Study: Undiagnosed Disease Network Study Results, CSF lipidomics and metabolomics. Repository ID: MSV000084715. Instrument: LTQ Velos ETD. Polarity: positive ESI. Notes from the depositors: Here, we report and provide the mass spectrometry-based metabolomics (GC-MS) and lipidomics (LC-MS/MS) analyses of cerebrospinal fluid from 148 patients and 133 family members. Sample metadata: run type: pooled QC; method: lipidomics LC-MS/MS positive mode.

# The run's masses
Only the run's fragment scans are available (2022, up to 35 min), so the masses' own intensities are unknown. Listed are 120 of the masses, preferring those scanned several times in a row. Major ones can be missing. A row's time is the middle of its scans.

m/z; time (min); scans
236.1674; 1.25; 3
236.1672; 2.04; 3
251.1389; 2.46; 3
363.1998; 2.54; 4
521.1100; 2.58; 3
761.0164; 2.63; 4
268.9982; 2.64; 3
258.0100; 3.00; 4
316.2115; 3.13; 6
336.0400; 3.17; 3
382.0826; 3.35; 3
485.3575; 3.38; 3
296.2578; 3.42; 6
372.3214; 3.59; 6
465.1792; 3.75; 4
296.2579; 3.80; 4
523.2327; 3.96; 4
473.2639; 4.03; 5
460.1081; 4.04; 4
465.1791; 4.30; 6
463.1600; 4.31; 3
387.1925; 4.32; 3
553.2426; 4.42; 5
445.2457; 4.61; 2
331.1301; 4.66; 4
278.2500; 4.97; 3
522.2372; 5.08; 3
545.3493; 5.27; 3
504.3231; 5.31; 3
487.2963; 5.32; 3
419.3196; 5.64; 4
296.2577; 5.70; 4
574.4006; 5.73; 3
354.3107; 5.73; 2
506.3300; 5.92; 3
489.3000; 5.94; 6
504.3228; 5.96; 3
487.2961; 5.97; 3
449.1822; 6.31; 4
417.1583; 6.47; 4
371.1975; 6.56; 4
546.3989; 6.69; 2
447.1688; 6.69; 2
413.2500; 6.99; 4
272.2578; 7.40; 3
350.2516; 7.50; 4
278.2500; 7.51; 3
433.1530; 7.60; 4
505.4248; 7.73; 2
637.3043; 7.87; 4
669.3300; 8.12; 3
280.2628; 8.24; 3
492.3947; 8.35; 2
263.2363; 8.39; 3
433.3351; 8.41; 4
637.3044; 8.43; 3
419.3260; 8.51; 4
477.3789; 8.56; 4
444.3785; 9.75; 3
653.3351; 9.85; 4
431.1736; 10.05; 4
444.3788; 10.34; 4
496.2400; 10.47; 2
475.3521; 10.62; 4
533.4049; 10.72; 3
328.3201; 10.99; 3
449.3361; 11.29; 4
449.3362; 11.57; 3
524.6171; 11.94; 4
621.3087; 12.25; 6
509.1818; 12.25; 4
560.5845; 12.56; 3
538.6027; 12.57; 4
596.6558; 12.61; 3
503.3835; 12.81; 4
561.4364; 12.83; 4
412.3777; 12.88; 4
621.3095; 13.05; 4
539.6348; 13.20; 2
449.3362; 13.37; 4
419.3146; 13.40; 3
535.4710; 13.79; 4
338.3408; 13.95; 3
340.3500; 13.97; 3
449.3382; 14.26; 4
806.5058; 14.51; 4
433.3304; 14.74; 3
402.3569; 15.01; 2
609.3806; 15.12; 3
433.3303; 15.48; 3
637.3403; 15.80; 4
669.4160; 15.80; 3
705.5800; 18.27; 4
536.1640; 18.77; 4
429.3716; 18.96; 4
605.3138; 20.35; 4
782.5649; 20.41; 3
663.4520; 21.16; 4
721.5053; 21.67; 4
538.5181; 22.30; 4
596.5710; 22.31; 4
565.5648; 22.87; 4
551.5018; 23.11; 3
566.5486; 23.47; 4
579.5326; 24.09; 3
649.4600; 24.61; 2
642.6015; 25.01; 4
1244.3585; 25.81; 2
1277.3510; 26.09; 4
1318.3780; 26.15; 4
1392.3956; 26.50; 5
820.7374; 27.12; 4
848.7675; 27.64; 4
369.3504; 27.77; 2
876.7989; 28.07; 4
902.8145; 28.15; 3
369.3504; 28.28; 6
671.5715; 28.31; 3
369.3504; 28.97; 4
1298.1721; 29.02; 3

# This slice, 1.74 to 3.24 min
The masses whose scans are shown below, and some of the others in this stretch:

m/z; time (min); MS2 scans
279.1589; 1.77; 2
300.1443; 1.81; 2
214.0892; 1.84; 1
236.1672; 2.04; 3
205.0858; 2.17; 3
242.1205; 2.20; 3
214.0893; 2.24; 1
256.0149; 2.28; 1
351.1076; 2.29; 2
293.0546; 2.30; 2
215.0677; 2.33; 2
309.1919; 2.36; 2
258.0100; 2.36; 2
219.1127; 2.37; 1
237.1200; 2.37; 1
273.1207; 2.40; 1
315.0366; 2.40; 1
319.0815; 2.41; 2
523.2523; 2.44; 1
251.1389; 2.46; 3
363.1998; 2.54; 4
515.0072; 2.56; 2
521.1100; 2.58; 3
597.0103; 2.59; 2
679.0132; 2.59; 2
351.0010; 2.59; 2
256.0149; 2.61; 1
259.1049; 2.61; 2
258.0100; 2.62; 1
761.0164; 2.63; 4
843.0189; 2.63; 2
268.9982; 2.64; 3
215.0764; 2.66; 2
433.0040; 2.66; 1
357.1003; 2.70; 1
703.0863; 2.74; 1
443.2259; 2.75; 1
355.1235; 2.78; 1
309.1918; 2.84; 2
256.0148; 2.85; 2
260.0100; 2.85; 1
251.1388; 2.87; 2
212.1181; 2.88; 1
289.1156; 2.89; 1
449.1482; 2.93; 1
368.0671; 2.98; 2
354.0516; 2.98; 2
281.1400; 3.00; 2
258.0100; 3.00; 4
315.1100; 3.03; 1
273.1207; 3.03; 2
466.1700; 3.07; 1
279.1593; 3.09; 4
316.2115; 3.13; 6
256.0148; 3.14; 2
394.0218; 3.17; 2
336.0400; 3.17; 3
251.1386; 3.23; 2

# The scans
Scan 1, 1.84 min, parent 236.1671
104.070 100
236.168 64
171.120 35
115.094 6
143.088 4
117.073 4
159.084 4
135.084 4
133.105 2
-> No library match. Candidate ion formulas, none certain: C11H26NO2S+, score 0.89. Top candidate: [M+H]+ of C11H25NO2S. Assuming C11H26NO2S+: fragments: 171.120 C10H19S+, 143.088 C8H15S+, 117.073 C6H13S+, 104.070 C4H10NO2+.

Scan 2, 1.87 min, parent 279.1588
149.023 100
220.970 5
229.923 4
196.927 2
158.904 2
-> C16H23O4+; most likely C16H22O4 as [M+H]+. No structure assigned. Confidence 0.95.
Fragment ions: 149.023 C8H5O3+

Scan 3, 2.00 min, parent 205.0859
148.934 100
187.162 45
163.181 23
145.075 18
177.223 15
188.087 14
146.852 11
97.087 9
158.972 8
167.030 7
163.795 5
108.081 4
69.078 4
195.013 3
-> Tentative composition C12H13O3+. A better scan would help confirm this. Some main peaks are unassigned, so the spectrum may be mixed.

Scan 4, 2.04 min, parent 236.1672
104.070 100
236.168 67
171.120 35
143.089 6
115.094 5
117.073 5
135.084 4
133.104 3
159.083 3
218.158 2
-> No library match. Candidate ion formulas, none certain: C11H26NO2S+, score 0.89. Top candidate: [M+H]+ of C11H25NO2S. Assuming C11H26NO2S+: fragment formulas: 171.120 C10H19S+, 143.089 C8H15S+, 117.073 C6H13S+, 104.070 C4H10NO2+.

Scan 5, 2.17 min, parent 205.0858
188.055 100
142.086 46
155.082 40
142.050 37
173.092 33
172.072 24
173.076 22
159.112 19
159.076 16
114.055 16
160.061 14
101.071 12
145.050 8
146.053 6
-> Tentative composition C12H13O3+. A better scan would help confirm this.

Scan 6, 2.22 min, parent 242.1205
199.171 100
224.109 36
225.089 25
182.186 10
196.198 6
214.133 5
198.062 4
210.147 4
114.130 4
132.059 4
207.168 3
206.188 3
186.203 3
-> Tentative composition C12H20NO2S+. A better scan would help confirm this. Some main peaks are unassigned, so the spectrum may be mixed.

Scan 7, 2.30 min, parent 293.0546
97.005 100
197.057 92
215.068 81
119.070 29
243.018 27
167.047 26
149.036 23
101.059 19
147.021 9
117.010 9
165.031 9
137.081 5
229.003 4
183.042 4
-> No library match. Candidate ion formulas, none certain: C7H19O8P2+, score 0.29. By mass alone: 119.070 C5H11O3+, 101.059 C5H9O2+.

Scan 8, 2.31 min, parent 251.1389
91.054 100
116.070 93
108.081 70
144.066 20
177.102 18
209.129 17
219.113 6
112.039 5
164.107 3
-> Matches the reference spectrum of Lacosamide. Formula C13H18N2O3, ion [M+H]+, structure COCC(NC(C)=O)C(=O)NCc1ccccc1.
Fragment ions: 91.054 C7H7+ benzyl/tropylium | 108.081 C7H10N+ (piece *NCc1ccccc1) | 112.039 C5H6NO2+ | 116.070 C5H10NO2+ (piece *C(COC)NC(C)=O) | 144.066 C6H10NO3+ (piece *C(=O)C(COC)NC(C)=O) | 164.107 C10H14NO+ | 177.102 C10H13N2O+ | 209.129 C11H17N2O2+ | 219.113 C12H15N2O2+

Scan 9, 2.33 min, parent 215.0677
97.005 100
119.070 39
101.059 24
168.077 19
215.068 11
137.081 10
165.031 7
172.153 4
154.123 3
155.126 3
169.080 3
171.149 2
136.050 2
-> Tentative composition C6H16O6P+. Confidence 0.68. Likely class: Organic phosphonic acids and derivatives.
Fragment ions: 97.005 CH6O3P+ | 101.059 C5H9O2+ | 119.070 C5H11O3+ | 165.031 C5H10O4P+ | 215.068 C6H16O6P+ precursor

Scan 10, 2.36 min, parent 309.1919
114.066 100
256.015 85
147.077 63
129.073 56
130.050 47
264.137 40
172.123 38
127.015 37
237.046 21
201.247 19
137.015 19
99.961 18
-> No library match. No confident formula. By mass alone: 130.050 C5H8NO3+, 114.066 C4H8N3O+.

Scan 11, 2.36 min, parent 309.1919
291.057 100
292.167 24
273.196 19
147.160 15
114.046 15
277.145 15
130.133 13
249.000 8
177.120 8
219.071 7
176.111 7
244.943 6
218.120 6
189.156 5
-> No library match. No confident formula. Mass differences fit NH3 to 292.167. By mass alone: 147.160 C6H19N4+.

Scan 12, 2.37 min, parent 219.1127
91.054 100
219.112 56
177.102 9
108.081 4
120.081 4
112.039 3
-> C12H15N2O2+; most likely C12H14N2O2 as [M+H]+. No structure assigned. Confidence 0.84.
Fragment ions: 91.054 C7H7+ | 108.081 C7H10N+ | 177.102 C10H13N2O+ | 219.112 C12H15N2O2+ precursor

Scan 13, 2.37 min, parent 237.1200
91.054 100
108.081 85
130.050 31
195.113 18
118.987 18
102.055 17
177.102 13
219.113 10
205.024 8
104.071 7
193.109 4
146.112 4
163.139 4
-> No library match. Candidate ion formulas, none certain: C10H18N2NaO3+, score 0.09. By mass alone: 130.050 C5H8NO3+, 108.081 C7H10N+, 104.071 C4H10NO2+, 102.055 C4H8NO2+.

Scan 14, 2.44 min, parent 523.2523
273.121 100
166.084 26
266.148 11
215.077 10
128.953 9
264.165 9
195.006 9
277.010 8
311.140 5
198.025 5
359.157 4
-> Elutes with scan 8, and together they fit one molecule, C13H18N2O3, as [M+H]+ there and [2M+Na]+ here. [2M+Na]+ of C13H18N2O3, probably Lacosamide, COCC(NC(C)=O)C(=O)NCc1ccccc1. This ion alone may not settle the call. Confidence 0.70.
Fragment ions: 166.084 C7H13NNaO2+ | 215.077 C7H11N4O4+ | 266.148 C11H21N3NaO3+ | 273.121 C13H18N2NaO3+ | 311.140 C21H20NaO+ | 359.157 C17H24N2NaO5+

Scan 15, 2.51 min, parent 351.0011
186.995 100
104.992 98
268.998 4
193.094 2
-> Probably not a sample metabolite as such: salt cluster ion, C8H12O8Na5+. Confidence 0.97.

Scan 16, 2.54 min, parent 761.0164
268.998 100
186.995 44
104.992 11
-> Probably not a sample metabolite as such: salt cluster ion, C18H27O18Na10+. Confidence 0.85.

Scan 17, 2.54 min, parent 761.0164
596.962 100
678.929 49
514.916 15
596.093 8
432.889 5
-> Probably not a sample metabolite as such: salt cluster ion, C18H27O18Na10+. A better scan would help confirm this. Confidence 0.84.

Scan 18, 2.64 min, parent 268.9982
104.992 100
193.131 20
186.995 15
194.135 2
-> Probably not a sample metabolite as such: salt cluster ion, C6H9O6Na4+. A better scan would help confirm this. Confidence 0.82.

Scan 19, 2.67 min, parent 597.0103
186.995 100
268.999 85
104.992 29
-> Probably not a sample metabolite as such: salt cluster ion, C14H21O14Na8+. Confidence 0.94.

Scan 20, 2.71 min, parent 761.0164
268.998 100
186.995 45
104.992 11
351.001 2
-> Probably not a sample metabolite as such: salt cluster ion, C18H27O18Na10+. Confidence 0.85.

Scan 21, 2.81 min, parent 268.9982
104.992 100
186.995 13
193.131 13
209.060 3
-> Probably not a sample metabolite as such: salt cluster ion, C6H9O6Na4+. A better scan would help confirm this. Confidence 0.93.

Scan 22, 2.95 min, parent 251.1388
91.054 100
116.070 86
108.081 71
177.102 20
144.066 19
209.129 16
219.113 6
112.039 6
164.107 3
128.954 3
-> C13H18N2O3, seen as [M+H]+. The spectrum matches Lacosamide, COCC(NC(C)=O)C(=O)NCc1ccccc1 (MSI level 2). A positional isomer or stereoisomer could give the same spectrum.
Fragment ions: 91.054 C7H7+ benzyl/tropylium | 108.081 C7H10N+ (piece *NCc1ccccc1) | 112.039 C5H6NO2+ | 116.070 C5H10NO2+ (piece *C(COC)NC(C)=O) | 144.066 C6H10NO3+ (piece *C(=O)C(COC)NC(C)=O) | 164.107 C10H14NO+ | 177.102 C10H13N2O+ | 209.129 C11H17N2O2+ | 219.113 C12H15N2O2+

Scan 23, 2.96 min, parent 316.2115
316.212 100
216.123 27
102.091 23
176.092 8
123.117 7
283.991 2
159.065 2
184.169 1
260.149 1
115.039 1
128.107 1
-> Tentatively COC(=O)CCC(=O)OCCN1C(C)(C)CC(O)CC1(C)C (C16H29NO5, [M+H]+). Confidence 0.62.
Possible structures for C16H29NO5 [M+H]+ (probability): COC(=O)CCC(=O)OCCN1C(C)(C)CC(O)CC1(C)C (62%) | C=C(CC(=O)OC)OOCCN1C(C)(C)CC(O)CC1(C)C (7%) | COC(=O)CCC(=O)OCCN1C(C)(C)CCC(O)C1(C)C (5%) | none of these (26%)
Fragment ions: 102.091 C5H12NO+ | 123.117 C9H15+ | 159.065 C7H11O4+ | 176.092 C7H14NO4+ | 184.169 C11H22NO+ | 216.123 C10H18NO4+ | 260.149 C12H22NO5+ | 316.212 C16H30NO5+ precursor

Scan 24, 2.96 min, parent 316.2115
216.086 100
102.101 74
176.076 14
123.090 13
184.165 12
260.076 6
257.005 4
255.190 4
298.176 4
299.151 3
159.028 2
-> Composition C16H30NO5+; not identified further. A better scan would help confirm this.

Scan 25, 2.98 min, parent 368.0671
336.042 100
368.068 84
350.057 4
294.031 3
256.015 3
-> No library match. Candidate ion formulas, none certain: C19H15NO5P+, score 0.47; C20H15ClNO4+, score 0.24. Mass differences fit CH4O to 336.042.

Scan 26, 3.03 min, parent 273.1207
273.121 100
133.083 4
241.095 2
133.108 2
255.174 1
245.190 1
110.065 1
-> Tentative composition C13H18N2NaO3+. This ion alone may not settle the call.

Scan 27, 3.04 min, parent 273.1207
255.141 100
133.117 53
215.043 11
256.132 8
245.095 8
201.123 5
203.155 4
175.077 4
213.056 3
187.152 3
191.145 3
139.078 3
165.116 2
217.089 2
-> Tentative composition C13H18N2NaO3+. This ion alone may not settle the call. Some main peaks are unassigned, so the spectrum may be mixed.

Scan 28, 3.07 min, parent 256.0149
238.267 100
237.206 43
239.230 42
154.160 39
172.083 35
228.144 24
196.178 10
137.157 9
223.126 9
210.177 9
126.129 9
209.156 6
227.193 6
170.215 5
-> Tentative composition C9H8Cl2N5+. A better scan would help confirm this. Some main peaks are unassigned, so the spectrum may be mixed.

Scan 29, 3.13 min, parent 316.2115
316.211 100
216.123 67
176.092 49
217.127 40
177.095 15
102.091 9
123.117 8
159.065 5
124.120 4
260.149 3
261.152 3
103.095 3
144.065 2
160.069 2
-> [M+H]+ of C16H29NO5; a weak lead is COC(=O)CCC(=O)OCCN1C(C)(C)CC(O)CC1(C)C or something close to it. Confidence 0.51.
Possible structures for C16H29NO5 [M+H]+ (probability): COC(=O)CCC(=O)OCCN1C(C)(C)CC(O)CC1(C)C (34%) | C=C(CC(=O)OC)OOCCN1C(C)(C)CC(O)CC1(C)C (12%) | COC(=O)CCC(=O)OCCN1C(C)(C)CCC(O)C1(C)C (5%) | none of these (49%)
Fragment ions: 102.091 C5H12NO+ | 123.117 C9H15+ | 159.065 C7H11O4+ | 176.092 C7H14NO4+ | 216.123 C10H18NO4+ | 260.149 C12H22NO5+ | 316.211 C16H30NO5+ precursor

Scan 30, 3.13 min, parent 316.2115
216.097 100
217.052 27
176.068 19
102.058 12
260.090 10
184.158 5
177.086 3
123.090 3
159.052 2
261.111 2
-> Composition C16H30NO5+; not identified further. A better scan would help confirm this.

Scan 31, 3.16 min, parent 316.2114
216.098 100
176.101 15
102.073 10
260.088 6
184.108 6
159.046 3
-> Composition C16H30NO5+; not identified further. A better scan would help confirm this.

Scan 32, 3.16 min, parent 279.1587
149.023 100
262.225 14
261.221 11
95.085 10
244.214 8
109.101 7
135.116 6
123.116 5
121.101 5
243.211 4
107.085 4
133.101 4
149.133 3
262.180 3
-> C16H23O4+; most likely C16H22O4 as [M+H]+. No structure assigned. Confidence 0.91.
Fragment ions: 95.085 C7H11+ | 109.101 C8H13+ | 121.101 C9H13+ | 123.116 C9H15+ | 135.116 C10H15+ | 149.023 C8H5O3+

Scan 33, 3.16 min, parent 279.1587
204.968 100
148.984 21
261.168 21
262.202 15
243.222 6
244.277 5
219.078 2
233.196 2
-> Composition C16H23O4+; not identified further. A better scan would help confirm this. Some main peaks are unassigned, so the spectrum may be mixed.

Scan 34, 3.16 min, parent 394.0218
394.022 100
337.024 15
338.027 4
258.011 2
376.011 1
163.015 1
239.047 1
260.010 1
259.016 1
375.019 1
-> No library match. No confident formula.

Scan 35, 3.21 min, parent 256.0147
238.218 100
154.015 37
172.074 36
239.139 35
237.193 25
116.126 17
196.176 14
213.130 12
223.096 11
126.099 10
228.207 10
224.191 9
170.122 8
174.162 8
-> Tentative composition C9H8Cl2N5+. A better scan would help confirm this. Some main peaks are unassigned, so the spectrum may be mixed.

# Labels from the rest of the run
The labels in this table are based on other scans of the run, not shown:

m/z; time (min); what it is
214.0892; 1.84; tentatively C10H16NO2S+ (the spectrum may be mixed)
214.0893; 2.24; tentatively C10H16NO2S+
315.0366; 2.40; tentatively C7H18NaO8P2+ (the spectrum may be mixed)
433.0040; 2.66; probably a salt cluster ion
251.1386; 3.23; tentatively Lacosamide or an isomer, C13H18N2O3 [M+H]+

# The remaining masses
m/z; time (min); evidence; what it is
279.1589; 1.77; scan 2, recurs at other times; probably C16H22O4 [M+H]+ (perhaps background, or a peak's tail)
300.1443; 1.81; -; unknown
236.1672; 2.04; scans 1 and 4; unknown
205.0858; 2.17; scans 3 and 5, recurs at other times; tentatively C12H13O3+ (the spectrum may be mixed) (perhaps background, or a peak's tail)
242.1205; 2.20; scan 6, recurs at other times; tentatively C12H20NO2S+ (the spectrum may be mixed) (perhaps background, or a peak's tail)
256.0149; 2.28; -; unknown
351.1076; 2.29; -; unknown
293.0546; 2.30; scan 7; unknown
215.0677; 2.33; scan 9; tentatively C6H16O6P+
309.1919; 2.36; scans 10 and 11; unknown
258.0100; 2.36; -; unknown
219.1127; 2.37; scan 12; probably C12H14N2O2 [M+H]+
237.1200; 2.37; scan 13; unknown
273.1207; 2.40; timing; probably [M+Na]+ of the molecule that gives 251.1389 (putatively Lacosamide)
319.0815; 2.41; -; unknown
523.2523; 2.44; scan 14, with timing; probably [2M+Na]+ of the molecule that gives 251.1389 (putatively Lacosamide)
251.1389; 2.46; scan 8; putatively Lacosamide, C13H18N2O3 [M+H]+
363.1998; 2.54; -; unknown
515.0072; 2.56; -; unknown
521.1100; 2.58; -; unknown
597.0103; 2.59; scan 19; probably a salt cluster ion
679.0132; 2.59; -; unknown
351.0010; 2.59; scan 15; probably a salt cluster ion
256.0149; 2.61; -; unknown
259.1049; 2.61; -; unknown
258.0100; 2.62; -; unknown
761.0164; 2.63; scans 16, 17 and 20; probably a salt cluster ion
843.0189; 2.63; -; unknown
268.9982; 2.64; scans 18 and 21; probably a salt cluster ion
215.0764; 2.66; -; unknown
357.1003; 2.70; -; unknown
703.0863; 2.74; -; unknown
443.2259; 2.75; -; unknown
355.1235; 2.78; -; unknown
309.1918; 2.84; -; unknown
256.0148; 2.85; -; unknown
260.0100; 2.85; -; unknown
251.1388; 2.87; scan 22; putatively Lacosamide, C13H18N2O3 [M+H]+
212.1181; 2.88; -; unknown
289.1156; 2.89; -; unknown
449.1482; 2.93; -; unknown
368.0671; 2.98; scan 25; unknown
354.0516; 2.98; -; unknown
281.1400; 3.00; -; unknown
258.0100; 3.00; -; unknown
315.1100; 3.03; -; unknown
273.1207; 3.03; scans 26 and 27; tentatively C13H18N2NaO3+
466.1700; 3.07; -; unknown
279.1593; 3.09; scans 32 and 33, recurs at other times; probably C16H22O4 [M+H]+ (perhaps background, or a peak's tail)
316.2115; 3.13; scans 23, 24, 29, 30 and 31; tentatively COC(=O)CCC(=O)OCCN1C(C)(C)CC(O)CC1(C)C, C16H29NO5 [M+H]+, usually a lab contaminant
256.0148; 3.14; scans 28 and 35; tentatively C9H8Cl2N5+ (the spectrum may be mixed)
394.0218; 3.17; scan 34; unknown
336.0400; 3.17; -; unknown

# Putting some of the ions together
- At 2.46 min, 3 masses probably come from one molecule, putatively Lacosamide (C13H18N2O3): 251.1389 [M+H]+, 273.1207 [M+Na]+ and 523.2523 [2M+Na]+.